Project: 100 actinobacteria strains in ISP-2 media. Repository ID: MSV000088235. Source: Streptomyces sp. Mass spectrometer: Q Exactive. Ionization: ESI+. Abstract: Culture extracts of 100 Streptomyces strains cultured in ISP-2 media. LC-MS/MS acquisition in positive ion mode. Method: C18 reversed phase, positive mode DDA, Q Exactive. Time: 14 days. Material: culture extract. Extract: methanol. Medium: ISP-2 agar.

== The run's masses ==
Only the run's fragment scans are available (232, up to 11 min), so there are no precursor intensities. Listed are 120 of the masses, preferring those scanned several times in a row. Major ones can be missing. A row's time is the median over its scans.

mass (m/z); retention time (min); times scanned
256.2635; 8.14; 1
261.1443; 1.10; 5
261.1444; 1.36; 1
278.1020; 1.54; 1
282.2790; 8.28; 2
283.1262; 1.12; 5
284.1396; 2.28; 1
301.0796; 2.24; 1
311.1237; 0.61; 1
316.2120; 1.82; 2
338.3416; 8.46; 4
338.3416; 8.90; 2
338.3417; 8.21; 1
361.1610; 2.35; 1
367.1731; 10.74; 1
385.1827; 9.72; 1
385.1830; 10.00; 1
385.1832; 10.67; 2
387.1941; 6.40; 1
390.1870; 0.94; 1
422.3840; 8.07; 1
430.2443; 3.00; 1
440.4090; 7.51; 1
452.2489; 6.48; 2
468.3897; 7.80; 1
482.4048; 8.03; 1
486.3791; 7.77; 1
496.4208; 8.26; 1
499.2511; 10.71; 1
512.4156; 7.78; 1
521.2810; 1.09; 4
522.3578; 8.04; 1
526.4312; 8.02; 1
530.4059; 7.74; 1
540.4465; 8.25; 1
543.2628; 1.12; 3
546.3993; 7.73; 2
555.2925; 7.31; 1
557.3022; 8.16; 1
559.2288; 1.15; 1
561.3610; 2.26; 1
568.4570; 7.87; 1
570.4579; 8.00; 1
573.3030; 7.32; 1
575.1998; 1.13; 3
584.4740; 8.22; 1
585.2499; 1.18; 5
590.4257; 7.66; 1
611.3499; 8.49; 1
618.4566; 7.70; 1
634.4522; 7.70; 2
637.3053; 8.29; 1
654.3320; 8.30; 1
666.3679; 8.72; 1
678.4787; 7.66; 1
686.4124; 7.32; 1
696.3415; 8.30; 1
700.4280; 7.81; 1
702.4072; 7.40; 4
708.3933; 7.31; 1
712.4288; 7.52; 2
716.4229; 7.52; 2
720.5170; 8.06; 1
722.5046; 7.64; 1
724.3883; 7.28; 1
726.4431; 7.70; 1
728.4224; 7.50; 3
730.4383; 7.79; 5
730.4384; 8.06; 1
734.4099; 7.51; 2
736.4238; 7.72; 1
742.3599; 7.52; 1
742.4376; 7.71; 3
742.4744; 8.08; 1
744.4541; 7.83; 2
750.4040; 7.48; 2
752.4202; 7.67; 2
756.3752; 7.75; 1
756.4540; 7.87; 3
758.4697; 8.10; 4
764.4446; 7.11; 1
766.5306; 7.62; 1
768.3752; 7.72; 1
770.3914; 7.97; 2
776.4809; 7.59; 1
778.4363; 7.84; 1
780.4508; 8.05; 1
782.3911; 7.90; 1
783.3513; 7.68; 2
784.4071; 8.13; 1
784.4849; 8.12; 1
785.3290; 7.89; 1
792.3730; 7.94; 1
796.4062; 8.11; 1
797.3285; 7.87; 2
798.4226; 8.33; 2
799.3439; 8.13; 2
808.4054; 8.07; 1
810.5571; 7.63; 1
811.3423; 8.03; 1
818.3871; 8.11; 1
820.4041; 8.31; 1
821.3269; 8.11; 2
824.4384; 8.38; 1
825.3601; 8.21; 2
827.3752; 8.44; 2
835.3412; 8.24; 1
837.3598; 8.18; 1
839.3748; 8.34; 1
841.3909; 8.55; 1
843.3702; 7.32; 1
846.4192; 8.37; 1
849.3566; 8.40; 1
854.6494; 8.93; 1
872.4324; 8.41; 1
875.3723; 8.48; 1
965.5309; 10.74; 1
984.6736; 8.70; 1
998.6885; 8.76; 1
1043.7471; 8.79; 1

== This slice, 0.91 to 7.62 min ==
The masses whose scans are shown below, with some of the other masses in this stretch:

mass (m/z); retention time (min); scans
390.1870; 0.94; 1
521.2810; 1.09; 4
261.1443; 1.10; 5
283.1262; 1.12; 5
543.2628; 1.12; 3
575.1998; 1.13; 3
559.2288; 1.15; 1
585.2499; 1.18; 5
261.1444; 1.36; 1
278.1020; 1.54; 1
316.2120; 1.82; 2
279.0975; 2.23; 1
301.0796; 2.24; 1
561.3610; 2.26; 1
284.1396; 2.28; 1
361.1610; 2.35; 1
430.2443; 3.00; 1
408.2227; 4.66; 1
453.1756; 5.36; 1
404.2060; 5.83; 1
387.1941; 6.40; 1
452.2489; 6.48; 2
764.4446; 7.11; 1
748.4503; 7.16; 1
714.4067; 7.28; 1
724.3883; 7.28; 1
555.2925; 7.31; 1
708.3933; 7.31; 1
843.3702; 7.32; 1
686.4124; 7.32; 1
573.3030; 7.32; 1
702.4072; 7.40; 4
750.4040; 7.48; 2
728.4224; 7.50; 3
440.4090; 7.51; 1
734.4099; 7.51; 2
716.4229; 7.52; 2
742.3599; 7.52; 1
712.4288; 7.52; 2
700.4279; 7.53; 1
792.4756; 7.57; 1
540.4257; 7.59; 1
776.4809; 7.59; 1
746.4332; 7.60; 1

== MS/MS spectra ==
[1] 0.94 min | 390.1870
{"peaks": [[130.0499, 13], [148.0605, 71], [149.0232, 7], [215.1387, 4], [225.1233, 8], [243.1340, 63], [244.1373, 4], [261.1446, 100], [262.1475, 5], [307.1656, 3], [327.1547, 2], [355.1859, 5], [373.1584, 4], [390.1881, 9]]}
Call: Precursor loses C5H7NO3 to 261.1446. Peaks explained: 261.1446 C11H21N2O5+, 148.0605 C5H10NO4+. Tentatively CC(C)CC(NC(=O)CCC(N)C(=O)O)C(=O)NC(CCC(=O)O)C(=O)O or a related isomer (C16H27N3O8, [M+H]+). Confidence 0.52. Class: Carboxylic acids and derivatives.
Structure candidates for C16H27N3O8 [M+H]+, most likely first: CC(C)CC(NC(=O)CCC(N)C(=O)O)C(=O)NC(CCC(=O)O)C(=O)O, p=39%; not listed, p=61%

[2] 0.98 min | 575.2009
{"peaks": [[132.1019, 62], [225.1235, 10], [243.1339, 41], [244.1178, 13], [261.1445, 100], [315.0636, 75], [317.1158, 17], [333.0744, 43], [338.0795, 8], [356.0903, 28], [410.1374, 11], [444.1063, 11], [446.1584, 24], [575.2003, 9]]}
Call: Precursor loses C5H7NO3 to 446.1584. Formula candidates: C31H31N2O9+ 0.14. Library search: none.

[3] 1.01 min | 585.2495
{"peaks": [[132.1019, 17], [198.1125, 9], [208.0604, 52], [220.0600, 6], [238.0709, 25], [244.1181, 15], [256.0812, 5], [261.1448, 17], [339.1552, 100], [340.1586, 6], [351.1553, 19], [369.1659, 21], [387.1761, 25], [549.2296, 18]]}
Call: Precursor loses 2 H2O to 549.2296, C12H20O10 to 261.1448. Fragment formulas: 387.1761 C17H27N2O8+, 208.0604 C10H10NO4+. C23H41N2O15+; most likely C23H40N2O15 as [M+H]+. No structure assigned. Confidence 0.76.

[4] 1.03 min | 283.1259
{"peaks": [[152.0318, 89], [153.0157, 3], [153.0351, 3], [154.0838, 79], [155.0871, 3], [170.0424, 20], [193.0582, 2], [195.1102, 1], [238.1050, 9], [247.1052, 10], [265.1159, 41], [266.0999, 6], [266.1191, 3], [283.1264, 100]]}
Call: Precursor loses H2O to 265.1159, 2 H2O to 247.1052, C5H7NO3 to 154.0838. Assigned ions: 266.0999 C11H17NNaO5+, 265.1159 C11H18N2NaO4+, 238.1050 C10H17NNaO4+, 170.0424 C5H9NNaO4+, 154.0838 C6H13NNaO2+, 152.0318 C5H7NNaO3+. Tentatively gamma-Glutamylleucine, CC(C)CC(NC(=O)CCC(N)C(=O)O)C(=O)O or a related isomer (C11H20N2O5, [M+Na]+). Confidence 0.54.
Structure candidates for C11H20N2O5 [M+Na]+, most likely first: gamma-Glutamylleucine, CC(C)CC(NC(=O)CCC(N)C(=O)O)C(=O)O, p=15%; gamma-Glu-Ile, CCC(C)C(NC(=O)CCC(N)C(=O)O)C(=O)O, p=5%; not listed, p=80%

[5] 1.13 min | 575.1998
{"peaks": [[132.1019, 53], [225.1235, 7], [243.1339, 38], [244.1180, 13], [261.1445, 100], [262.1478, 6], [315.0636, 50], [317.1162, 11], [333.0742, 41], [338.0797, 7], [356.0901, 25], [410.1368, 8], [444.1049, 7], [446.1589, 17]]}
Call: Precursor loses C5H7NO3 to 446.1589. By mass alone: 132.1019 C6H14NO2+. No confident formula. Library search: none.

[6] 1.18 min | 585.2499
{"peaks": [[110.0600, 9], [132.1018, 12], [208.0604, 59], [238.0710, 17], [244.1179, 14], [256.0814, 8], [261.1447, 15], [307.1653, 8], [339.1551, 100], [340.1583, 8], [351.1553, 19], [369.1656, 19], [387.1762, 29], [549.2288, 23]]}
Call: Precursor loses 2 H2O to 549.2288, C12H20O10 to 261.1447. C23H41N2O15+; most likely C23H40N2O15 as [M+H]+. No structure assigned. Confidence 0.76.

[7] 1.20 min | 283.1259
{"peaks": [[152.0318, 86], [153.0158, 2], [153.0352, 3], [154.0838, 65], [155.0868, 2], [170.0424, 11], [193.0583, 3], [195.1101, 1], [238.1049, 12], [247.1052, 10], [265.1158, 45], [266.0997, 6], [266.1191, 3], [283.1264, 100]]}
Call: Precursor loses H2O to 265.1158, 2 H2O to 247.1052, CH3NO to 238.1049, C5H7NO3 to 154.0838. Fragments: 265.1158 C11H18N2NaO4+, 238.1049 C10H17NNaO4+, 154.0838 C6H13NNaO2+, 152.0318 C5H7NNaO3+. Tentatively gamma-Glutamylleucine, CC(C)CC(NC(=O)CCC(N)C(=O)O)C(=O)O or a related isomer (C11H20N2O5, [M+Na]+). Confidence 0.54.
Structure candidates for C11H20N2O5 [M+Na]+, most likely first: gamma-Glutamylleucine, CC(C)CC(NC(=O)CCC(N)C(=O)O)C(=O)O, p=15%; gamma-Glu-Ile, CCC(C)C(NC(=O)CCC(N)C(=O)O)C(=O)O, p=5%; not listed, p=80%

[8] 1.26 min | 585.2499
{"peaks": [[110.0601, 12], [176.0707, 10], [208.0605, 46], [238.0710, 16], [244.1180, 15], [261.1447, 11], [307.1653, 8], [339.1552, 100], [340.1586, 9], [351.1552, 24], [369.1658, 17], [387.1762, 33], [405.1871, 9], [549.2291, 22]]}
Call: Precursor loses 2 H2O to 549.2291, C12H20O10 to 261.1447. Peaks explained: 549.2291 C23H37N2O13+, 387.1762 C17H27N2O8+, 244.1180 C11H18NO5+, 238.0710 C11H12NO5+, 208.0605 C10H10NO4+, 110.0601 C6H8NO+. C23H41N2O15+; most likely C23H40N2O15 as [M+H]+. No structure assigned. Confidence 0.76.

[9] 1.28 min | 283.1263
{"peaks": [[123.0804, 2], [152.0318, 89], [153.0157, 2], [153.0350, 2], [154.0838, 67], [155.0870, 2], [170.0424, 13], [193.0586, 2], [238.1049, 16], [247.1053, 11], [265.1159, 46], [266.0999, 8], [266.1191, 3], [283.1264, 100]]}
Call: Precursor loses H2O to 265.1159, 2 H2O to 247.1053, CH3NO to 238.1049, C5H7NO3 to 154.0838. Tentatively gamma-Glutamylleucine, CC(C)CC(NC(=O)CCC(N)C(=O)O)C(=O)O or a related isomer (C11H20N2O5, [M+Na]+). Confidence 0.54.
Structure candidates for C11H20N2O5 [M+Na]+, most likely first: gamma-Glutamylleucine, CC(C)CC(NC(=O)CCC(N)C(=O)O)C(=O)O, p=15%; gamma-Glu-Ile, CCC(C)C(NC(=O)CCC(N)C(=O)O)C(=O)O, p=5%; not listed, p=80%

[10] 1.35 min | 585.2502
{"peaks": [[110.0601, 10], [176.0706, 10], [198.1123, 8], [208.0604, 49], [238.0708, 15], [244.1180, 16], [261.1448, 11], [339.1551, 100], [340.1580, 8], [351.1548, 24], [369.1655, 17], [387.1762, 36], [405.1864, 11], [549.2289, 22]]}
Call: Precursor loses 2 H2O to 549.2289, C6H12O6 to 405.1864, C12H20O10 to 261.1448. C23H41N2O15+; most likely C23H40N2O15 as [M+H]+. No structure assigned. Confidence 0.76.

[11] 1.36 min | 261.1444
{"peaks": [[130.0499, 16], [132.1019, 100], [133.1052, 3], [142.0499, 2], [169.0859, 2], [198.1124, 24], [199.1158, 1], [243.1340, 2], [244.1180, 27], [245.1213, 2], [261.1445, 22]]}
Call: Precursor loses NH3 to 244.1180, C5H7NO3 to 132.1019. Assigned product ions: 244.1180 C11H18NO5+, 198.1124 C10H16NO3+, 132.1019 C6H14NO2+, 130.0499 C5H8NO3+. Tentatively gamma-Glutamylleucine, CC(C)CC(NC(=O)CCC(N)C(=O)O)C(=O)O or a related isomer (C11H20N2O5, [M+H]+). Confidence 0.67. Class: Carboxylic acids and derivatives.

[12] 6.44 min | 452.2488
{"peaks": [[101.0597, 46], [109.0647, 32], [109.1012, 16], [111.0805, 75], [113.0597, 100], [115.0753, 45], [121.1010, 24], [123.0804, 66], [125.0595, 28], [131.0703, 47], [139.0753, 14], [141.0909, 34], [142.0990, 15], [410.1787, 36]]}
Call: Peaks explained: 131.0703 C6H11O3+, 123.0804 C8H11O+, 115.0753 C6H11O2+, 113.0597 C6H9O2+, 111.0805 C7H11O+, 101.0597 C5H9O2+. Tentative composition C20H38NO10+. Confidence 0.55.

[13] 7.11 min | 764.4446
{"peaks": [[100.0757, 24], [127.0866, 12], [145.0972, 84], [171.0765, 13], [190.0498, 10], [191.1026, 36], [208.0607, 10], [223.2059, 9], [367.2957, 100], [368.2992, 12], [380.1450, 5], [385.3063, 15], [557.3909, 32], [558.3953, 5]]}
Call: By mass alone: 171.0765 C7H11N2O3+, 145.0972 C6H13N2O2+, 127.0866 C6H11N2O+, 100.0757 C5H10NO+. No confident formula. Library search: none.

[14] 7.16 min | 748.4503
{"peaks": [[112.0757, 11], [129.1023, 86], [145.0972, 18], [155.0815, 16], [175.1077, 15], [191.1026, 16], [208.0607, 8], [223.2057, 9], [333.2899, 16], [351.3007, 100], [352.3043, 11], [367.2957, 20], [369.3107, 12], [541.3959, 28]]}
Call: By mass alone: 155.0815 C7H11N2O2+, 145.0972 C6H13N2O2+, 129.1023 C6H13N2O+, 112.0757 C6H10NO+. No confident formula. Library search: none.

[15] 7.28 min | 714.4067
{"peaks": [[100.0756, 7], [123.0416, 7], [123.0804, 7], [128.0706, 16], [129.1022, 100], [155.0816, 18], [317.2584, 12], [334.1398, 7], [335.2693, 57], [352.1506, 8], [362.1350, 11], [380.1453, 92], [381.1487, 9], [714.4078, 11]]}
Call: C37H56N5O9+; most likely C37H55N5O9 as [M+H]+. No structure assigned. A better scan would help confirm this. Confidence 0.81.
Structure candidates for C37H55N5O9 [M+H]+, most likely first: CCCCCCCCCC(OC(=O)C(CCCCN(O)C(C)=O)NC(=O)c1coc(-c2ccccc2)n1)C(C)C(=O)NC1CCCCN(O)C1=O (in silico), p=10%; not listed, p=90%

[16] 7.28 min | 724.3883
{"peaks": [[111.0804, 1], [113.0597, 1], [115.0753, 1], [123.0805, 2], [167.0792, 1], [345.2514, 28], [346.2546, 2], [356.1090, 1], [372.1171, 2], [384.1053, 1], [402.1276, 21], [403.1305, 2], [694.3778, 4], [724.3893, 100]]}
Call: Precursor loses CH2O to 694.3778. By mass alone: 123.0805 C8H11O+. Formula candidates: C35H59NNaO13+ 0.16. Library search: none.

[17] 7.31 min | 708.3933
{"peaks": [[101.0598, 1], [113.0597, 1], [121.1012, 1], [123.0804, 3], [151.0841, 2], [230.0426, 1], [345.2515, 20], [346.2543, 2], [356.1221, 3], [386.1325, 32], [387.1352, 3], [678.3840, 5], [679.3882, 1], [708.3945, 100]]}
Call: Precursor loses CH2O to 678.3840. Formula candidates: C35H59NNaO12+ 0.17. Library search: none.

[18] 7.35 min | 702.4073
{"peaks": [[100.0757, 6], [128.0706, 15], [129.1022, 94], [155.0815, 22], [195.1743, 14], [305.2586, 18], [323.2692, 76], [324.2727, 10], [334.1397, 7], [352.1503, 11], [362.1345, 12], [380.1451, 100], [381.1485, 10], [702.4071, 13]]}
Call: Fragments: 323.2692 C19H35N2O2+, 155.0815 C7H11N2O2+, 129.1022 C6H13N2O+. Tentative composition C36H56N5O9+. Confidence 0.59.

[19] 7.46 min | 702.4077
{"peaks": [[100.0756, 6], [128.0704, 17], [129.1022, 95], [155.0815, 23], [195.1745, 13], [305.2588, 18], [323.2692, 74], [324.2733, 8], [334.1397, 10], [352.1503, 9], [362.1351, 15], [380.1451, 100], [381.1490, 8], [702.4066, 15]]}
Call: Fragments: 323.2692 C19H35N2O2+, 129.1022 C6H13N2O+. Tentative composition C36H56N5O9+. Confidence 0.59.

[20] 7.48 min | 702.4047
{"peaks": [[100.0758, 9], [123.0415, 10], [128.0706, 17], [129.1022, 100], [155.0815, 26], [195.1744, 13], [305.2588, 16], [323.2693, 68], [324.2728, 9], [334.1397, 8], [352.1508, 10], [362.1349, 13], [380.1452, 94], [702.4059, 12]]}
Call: Assigned product ions: 323.2693 C19H35N2O2+, 155.0815 C7H11N2O2+, 129.1022 C6H13N2O+. Tentative composition C36H56N5O9+. Confidence 0.59.

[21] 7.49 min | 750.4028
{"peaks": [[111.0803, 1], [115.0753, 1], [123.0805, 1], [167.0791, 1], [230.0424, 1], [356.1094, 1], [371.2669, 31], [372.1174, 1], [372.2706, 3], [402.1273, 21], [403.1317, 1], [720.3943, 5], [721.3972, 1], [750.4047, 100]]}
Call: Precursor loses CH2O to 720.3943. Formula candidates: C32H65NO16P+ 0.18. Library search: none.

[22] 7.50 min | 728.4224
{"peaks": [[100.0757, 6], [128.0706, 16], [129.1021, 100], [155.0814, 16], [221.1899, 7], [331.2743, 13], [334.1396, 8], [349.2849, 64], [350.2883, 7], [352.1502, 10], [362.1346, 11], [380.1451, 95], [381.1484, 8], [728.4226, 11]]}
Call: Assigned product ions: 349.2849 C21H37N2O2+, 129.1021 C6H13N2O+. Tentative composition C38H58N5O9+. Confidence 0.59.

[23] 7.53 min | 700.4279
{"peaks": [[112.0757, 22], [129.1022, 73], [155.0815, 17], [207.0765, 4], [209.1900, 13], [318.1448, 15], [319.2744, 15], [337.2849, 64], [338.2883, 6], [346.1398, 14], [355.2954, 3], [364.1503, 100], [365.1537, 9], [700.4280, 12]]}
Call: No confident formula. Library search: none.

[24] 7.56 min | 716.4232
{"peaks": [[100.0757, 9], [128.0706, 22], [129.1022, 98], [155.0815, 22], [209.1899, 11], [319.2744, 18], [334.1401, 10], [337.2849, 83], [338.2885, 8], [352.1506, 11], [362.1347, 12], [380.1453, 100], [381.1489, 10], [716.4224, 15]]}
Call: Formula candidates: C42H58N3O7+ 0.08. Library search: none.

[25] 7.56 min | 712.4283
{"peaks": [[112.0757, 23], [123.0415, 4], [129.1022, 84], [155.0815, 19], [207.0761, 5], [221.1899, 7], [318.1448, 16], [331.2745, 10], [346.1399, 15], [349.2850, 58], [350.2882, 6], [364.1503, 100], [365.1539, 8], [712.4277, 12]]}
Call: Tentative composition C38H58N5O8+. This ion alone may not settle the call. Confidence 0.59.

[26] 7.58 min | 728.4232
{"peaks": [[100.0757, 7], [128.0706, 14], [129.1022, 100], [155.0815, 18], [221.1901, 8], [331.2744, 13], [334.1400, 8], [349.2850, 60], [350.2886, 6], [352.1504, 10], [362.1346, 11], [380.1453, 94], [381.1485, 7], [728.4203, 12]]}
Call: Assigned ions: 349.2850 C21H37N2O2+, 155.0815 C7H11N2O2+, 129.1022 C6H13N2O+. Tentative composition C38H58N5O9+. Confidence 0.59.

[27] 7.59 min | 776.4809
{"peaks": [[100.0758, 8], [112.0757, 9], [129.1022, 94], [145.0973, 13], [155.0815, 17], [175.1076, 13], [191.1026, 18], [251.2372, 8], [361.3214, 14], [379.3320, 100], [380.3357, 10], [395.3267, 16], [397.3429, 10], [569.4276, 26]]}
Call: By mass alone: 145.0973 C6H13N2O2+, 100.0758 C5H10NO+. No confident formula. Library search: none.

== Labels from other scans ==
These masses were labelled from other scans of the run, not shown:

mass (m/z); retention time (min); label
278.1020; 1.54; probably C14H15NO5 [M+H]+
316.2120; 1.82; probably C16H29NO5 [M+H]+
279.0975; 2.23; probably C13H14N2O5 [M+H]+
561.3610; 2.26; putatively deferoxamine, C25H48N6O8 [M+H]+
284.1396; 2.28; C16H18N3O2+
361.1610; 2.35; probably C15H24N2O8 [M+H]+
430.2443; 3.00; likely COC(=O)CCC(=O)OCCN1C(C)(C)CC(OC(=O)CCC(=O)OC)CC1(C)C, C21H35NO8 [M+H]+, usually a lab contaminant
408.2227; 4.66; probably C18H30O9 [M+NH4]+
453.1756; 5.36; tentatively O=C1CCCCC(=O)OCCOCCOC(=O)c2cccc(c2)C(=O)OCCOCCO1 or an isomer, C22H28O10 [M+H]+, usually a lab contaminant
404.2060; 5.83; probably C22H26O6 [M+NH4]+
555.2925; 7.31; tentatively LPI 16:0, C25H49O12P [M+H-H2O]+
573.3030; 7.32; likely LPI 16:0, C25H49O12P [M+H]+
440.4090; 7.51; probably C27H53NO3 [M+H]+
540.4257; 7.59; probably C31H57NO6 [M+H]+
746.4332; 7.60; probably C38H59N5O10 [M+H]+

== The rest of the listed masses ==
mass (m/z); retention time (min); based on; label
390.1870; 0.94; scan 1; tentatively CC(C)CC(NC(=O)CCC(N)C(=O)O)C(=O)NC(CCC(=O)O)C(=O)O or an isomer, C16H27N3O8 [M+H]+
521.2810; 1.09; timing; probably [2M+H]+ of the molecule that gives 283.1262 (tentatively gamma-Glutamylleucine or an isomer)
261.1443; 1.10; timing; probably [M+H]+ of the molecule that gives 283.1262 (tentatively gamma-Glutamylleucine or an isomer)
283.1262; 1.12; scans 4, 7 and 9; tentatively gamma-Glutamylleucine or an isomer, C11H20N2O5 [M+Na]+
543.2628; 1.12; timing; probably [2M+Na]+ of the molecule that gives 283.1262 (tentatively gamma-Glutamylleucine or an isomer)
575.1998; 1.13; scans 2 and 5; unknown
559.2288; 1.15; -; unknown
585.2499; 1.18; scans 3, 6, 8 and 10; probably C23H40N2O15 [M+H]+
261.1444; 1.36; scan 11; tentatively gamma-Glutamylleucine or an isomer, C11H20N2O5 [M+H]+
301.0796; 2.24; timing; probably [M+Na]+ of the molecule that gives 279.0975 (C13H14N2O5)
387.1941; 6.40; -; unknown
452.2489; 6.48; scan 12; tentatively C20H38NO10+
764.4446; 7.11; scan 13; unknown
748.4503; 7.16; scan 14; unknown
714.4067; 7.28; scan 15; probably C37H55N5O9 [M+H]+
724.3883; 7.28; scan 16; unknown
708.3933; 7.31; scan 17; unknown
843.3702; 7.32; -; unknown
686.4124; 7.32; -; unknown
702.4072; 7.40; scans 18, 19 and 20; tentatively C36H56N5O9+
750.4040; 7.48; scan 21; unknown
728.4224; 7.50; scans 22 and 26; tentatively C38H58N5O9+
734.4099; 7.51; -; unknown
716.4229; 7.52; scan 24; unknown
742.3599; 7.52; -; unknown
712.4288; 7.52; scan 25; tentatively C38H58N5O8+
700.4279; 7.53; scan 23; unknown
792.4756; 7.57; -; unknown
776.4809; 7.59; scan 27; unknown

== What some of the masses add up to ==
- At 1.12 min, 4 masses probably come from one molecule, tentatively gamma-Glutamylleucine or an isomer (C11H20N2O5): 283.1262 [M+Na]+, 261.1443 [M+H]+, 521.2810 [2M+H]+ and 543.2628 [2M+Na]+.
- At 2.23 min, 2 masses probably come from one molecule, C13H14N2O5: 279.0975 [M+H]+ and 301.0796 [M+Na]+.